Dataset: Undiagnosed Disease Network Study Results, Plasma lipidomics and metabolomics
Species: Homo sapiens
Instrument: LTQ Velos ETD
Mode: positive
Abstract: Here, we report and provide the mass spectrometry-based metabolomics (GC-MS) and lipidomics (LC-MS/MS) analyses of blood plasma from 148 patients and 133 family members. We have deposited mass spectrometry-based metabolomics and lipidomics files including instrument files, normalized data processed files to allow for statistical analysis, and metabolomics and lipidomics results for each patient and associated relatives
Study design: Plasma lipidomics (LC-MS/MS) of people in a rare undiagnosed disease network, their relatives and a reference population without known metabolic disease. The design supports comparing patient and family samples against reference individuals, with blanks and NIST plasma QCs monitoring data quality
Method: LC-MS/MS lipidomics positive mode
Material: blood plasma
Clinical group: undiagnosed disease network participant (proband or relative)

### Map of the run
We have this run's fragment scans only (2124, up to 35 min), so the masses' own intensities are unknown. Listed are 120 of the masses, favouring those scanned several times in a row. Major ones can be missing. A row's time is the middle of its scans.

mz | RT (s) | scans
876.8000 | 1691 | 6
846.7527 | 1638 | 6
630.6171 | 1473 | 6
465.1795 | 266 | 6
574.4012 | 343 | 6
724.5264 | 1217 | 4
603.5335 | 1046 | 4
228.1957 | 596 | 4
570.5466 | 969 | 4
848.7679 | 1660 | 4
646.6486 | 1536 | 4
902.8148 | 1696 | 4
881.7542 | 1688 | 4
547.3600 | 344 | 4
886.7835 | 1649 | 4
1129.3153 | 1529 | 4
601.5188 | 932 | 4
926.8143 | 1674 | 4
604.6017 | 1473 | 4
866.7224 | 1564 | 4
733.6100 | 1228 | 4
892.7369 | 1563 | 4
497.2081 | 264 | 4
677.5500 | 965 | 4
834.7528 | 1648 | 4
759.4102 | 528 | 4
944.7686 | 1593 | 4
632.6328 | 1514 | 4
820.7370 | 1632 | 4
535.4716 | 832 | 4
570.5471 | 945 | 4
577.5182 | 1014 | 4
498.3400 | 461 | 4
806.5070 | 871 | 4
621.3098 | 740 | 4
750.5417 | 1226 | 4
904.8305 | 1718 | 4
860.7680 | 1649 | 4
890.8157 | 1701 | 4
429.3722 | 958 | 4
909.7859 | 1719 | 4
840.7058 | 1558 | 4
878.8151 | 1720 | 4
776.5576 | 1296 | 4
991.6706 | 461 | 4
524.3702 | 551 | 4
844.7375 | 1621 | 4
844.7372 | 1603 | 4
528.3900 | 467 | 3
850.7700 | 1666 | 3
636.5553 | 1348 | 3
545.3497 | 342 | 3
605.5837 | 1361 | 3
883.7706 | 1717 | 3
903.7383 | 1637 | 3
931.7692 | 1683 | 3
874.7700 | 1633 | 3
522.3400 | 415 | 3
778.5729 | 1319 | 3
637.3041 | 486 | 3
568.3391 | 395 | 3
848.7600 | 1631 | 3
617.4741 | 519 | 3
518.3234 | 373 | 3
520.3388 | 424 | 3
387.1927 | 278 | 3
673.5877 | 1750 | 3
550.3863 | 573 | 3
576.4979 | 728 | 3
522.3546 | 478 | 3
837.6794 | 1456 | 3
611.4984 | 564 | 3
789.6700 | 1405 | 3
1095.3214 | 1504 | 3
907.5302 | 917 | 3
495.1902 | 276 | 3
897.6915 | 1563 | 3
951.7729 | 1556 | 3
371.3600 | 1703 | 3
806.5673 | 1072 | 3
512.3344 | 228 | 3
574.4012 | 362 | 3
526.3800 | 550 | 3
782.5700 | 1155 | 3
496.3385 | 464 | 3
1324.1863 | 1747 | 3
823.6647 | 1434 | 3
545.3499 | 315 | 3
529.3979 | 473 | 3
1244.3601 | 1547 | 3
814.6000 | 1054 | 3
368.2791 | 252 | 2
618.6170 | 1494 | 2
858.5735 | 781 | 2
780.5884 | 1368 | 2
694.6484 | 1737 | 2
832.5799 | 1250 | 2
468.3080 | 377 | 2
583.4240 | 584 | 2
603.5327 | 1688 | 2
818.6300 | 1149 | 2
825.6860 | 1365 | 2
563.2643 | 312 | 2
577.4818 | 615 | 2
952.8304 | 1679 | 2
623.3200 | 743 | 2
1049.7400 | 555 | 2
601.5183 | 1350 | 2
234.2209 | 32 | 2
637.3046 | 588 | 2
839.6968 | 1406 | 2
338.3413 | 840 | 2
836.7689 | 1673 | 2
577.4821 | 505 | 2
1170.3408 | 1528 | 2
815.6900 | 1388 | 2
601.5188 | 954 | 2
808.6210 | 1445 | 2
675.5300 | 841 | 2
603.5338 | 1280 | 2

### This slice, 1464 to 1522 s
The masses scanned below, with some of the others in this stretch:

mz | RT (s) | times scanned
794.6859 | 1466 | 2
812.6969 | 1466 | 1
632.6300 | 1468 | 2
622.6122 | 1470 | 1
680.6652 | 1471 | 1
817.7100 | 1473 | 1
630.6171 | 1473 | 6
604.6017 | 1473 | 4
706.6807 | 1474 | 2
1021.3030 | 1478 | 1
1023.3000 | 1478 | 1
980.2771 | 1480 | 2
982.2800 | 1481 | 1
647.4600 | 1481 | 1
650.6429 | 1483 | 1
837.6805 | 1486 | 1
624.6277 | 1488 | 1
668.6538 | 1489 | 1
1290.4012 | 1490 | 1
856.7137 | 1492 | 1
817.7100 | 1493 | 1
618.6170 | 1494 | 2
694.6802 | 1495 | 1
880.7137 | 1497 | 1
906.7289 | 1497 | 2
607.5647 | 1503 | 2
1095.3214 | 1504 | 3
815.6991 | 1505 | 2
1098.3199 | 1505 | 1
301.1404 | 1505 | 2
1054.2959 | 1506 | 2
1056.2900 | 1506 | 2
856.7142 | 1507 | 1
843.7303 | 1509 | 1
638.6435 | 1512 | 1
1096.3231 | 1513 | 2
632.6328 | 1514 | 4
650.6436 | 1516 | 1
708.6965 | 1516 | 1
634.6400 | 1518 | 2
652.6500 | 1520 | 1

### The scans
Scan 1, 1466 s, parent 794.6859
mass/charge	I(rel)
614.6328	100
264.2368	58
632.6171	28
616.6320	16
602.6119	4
Composition C48H92NO7+; not identified further. A better scan would help confirm this.

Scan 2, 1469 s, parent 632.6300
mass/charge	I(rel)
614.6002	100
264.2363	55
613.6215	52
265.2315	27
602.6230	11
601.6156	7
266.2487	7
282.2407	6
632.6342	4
Composition C42H82NO2+; not identified further. A better scan would help confirm this.

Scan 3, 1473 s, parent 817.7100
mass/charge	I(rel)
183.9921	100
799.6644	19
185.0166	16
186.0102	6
Best ion formula, uncertain: C47H98N2O6P+. A better scan would help confirm this.

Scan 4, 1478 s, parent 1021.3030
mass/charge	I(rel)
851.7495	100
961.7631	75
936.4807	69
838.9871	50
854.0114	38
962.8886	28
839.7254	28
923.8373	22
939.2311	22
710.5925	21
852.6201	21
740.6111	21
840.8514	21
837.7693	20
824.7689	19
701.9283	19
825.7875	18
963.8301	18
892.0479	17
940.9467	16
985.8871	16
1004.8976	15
Best ion formula, uncertain: C47H54N2NaO22+. This ion alone may not settle the call. Some main peaks are unassigned, so the spectrum may be mixed.

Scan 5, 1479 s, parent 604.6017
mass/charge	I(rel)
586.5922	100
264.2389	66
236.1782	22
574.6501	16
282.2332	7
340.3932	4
Best ion formula, uncertain: C40H78NO2+.

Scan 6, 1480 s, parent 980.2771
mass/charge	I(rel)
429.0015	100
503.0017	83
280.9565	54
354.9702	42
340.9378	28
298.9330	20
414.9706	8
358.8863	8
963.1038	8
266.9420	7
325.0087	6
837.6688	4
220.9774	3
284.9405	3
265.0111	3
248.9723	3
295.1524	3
C45H51NNaO22+; most likely C45H51NO22 as [M+Na]+. No structure assigned. A better scan would help confirm this. (p = 0.92)

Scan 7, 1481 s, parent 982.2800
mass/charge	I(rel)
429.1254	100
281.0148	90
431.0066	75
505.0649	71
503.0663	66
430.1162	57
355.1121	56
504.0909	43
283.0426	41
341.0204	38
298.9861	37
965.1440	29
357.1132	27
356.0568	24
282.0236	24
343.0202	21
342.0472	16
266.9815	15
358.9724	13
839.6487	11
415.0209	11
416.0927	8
Best ion formula, uncertain: C43H52NO25+. A better scan would help confirm this. (p = 0.75).
Peak assignments: 281.0148: C8H9O11+; 282.0236: C11H8NO8+; 355.1121: C27H15O+; 356.0568: C11H16O13+•; 357.1132: C23H17O4+; 416.0927: C27H14NO4+; 503.0663: C19H19O16+; 504.0909: C26H18NO10+

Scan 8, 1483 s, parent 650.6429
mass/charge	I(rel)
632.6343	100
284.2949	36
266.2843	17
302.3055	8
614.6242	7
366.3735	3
A weak lead: Cer 42:1;O2, C42H83NO3, [M+H]+. (p = 0.67).
Peak assignments: 266.2843: C18H36N+; 284.2949: C18H38NO+; 302.3055: C18H40NO2+; 614.6242: C42H80NO+ loss of 2 H2O; 632.6343: C42H82NO2+ loss of H2O

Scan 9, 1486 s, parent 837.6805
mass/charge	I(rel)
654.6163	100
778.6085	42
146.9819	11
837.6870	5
Likely the lipid SM 42:1;O2 (C47H95N2O6P, [M+Na]+). (p = 0.83).
Peak assignments: 146.9819: C2H5NaO4P+; 778.6085: C44H86NNaO6P+ loss of C3H9N; 837.6870: precursor

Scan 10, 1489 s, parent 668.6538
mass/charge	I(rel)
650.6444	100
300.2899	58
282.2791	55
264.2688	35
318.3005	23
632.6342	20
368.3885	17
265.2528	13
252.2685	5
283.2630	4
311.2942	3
Likely the lipid Cer 42:0;O3 (C42H85NO4, [M+H]+). (p = 0.74).
Peak assignments: 252.2685: C17H34N+; 264.2688: C18H34N+; 265.2528: C18H33O+; 282.2791: C18H36NO+; 283.2630: C18H35O2+; 300.2899: C18H38NO2+; 318.3005: C18H40NO3+; 368.3885: C24H50NO+; 632.6342: C42H82NO2+ loss of 2 H2O; 650.6444: C42H84NO3+ loss of H2O

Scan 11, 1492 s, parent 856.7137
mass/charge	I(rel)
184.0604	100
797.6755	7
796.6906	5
A weak lead: PC O-42:2, C50H98NO7P, [M+H]+. A better scan would help confirm this. (p = 0.68).
Peak assignments: 184.0604: C8H10NO4+; 796.6906: C48H95NO5P+ loss of C2H4O2; 797.6755: C48H94O6P+ loss of C2H5NO

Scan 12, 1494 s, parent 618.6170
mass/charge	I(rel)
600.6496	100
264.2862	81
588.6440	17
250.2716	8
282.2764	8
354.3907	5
Composition C41H80NO2+; not identified further. A better scan would help confirm this. Some main peaks are unassigned, so the spectrum may be mixed.

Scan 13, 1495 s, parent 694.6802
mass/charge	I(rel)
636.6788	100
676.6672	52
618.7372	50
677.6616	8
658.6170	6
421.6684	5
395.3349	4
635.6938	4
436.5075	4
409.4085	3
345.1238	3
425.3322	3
Likely inorganic or metal-containing ion. (p = 0.65)

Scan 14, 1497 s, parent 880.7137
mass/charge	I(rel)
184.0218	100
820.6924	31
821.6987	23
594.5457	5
Best ion formula, uncertain: C52H99NO7P+. A better scan would help confirm this.

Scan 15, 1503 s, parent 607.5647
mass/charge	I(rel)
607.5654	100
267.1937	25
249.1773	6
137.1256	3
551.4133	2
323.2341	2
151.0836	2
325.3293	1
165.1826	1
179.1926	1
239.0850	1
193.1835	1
Composition C39H75O4+; not identified further. A better scan would help confirm this.

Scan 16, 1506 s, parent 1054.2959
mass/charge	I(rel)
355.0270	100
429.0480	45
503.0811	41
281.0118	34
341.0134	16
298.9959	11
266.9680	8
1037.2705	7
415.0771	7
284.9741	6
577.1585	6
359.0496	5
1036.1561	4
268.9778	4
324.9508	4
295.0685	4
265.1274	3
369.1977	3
Likely siloxane background ion. A better scan would help confirm this. (p = 0.93)

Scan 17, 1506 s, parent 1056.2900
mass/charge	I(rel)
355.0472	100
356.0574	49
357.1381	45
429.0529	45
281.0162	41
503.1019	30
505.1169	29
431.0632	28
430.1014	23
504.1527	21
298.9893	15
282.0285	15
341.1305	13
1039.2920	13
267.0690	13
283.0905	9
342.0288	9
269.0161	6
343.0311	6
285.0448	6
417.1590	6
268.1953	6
Likely siloxane background ion. A better scan would help confirm this. (p = 0.93)

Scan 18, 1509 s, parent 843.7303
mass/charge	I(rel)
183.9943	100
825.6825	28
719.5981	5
Best ion formula, uncertain: C49H100N2O6P+.

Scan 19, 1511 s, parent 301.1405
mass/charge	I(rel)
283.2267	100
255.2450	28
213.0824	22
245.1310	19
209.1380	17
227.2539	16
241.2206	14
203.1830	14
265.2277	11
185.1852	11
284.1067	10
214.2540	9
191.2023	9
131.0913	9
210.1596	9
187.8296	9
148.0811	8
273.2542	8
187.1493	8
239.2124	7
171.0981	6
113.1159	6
Best ion formula, uncertain: C16H22NaO4+. A better scan would help confirm this. Some main peaks are unassigned, so the spectrum may be mixed.

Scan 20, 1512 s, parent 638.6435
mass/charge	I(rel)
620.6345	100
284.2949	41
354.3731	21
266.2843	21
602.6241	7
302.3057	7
Likely the lipid Cer 41:0;O2 (C41H83NO3, [M+H]+). (p = 0.82).
Peak assignments: 266.2843: C18H36N+; 284.2949: C18H38NO+; 302.3057: C18H40NO2+; 354.3731: C23H48NO+; 602.6241: C41H80NO+ loss of 2 H2O; 620.6345: C41H82NO2+ loss of H2O

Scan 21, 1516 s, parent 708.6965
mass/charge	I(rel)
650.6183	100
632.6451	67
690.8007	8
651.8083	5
Candidate ion formulas, none certain: C44H90N3O3+, score 0.19.

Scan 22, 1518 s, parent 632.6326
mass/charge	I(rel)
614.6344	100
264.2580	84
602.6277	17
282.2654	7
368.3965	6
Best ion formula, uncertain: C42H82NO2+. A better scan would help confirm this. Some main peaks are unassigned, so the spectrum may be mixed.

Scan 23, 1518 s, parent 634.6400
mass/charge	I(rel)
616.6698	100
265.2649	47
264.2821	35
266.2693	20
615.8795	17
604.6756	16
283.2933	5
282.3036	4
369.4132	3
Best ion formula, uncertain: C42H82NO2+. What was isolated is the M+2 isotope of that ion.

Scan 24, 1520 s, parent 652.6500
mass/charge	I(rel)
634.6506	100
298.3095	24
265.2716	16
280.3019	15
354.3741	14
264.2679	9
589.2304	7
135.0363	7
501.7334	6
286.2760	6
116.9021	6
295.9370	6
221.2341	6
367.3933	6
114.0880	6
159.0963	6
Best ion formula, uncertain: C42H84NO3+. What was isolated is the M+2 isotope of that ion.

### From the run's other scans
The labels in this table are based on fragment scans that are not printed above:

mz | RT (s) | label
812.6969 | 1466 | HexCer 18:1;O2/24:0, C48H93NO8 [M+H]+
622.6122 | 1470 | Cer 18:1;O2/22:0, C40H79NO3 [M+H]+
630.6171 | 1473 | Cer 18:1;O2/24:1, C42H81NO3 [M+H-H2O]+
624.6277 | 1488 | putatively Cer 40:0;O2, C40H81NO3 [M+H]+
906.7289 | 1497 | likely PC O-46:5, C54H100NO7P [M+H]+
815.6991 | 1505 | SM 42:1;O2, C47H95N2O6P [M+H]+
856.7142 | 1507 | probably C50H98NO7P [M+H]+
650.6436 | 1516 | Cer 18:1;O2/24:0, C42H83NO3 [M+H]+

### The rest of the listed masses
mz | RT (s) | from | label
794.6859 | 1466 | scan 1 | probably C48H92NO7+
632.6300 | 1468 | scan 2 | probably C42H82NO2+
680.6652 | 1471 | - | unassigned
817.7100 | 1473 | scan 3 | tentatively C47H98N2O6P+
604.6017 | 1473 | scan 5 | tentatively C40H78NO2+
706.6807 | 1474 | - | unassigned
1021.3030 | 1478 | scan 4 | tentatively C47H54N2NaO22+ (the spectrum may be mixed)
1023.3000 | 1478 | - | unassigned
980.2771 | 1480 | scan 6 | probably C45H51NO22 [M+Na]+
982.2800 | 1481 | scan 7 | tentatively C43H52NO25+
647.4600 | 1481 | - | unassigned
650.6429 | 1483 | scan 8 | tentatively Cer 42:1;O2, C42H83NO3 [M+H]+
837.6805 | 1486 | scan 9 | likely SM 42:1;O2, C47H95N2O6P [M+Na]+
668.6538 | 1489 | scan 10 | likely Cer 42:0;O3, C42H85NO4 [M+H]+
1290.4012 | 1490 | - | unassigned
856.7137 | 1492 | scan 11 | tentatively PC O-42:2, C50H98NO7P [M+H]+
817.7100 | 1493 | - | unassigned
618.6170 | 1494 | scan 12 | probably C41H80NO2+ (the spectrum may be mixed)
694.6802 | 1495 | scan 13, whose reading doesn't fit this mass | unassigned
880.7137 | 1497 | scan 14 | tentatively C52H99NO7P+
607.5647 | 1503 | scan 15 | probably C39H75O4+
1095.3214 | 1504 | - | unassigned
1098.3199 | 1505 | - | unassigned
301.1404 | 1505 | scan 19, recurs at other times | tentatively C16H22NaO4+ (the spectrum may be mixed) (perhaps background, or a peak's tail)
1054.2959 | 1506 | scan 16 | probably a siloxane background ion
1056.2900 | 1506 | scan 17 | probably a siloxane background ion
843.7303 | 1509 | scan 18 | tentatively C49H100N2O6P+
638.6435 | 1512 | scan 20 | likely Cer 41:0;O2, C41H83NO3 [M+H]+
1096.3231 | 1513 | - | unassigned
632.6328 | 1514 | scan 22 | tentatively C42H82NO2+ (the spectrum may be mixed)
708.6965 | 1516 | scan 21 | unassigned
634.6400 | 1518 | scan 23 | perhaps an isotope peak of C42H82NO2+
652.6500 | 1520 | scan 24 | perhaps an isotope peak of C42H84NO3+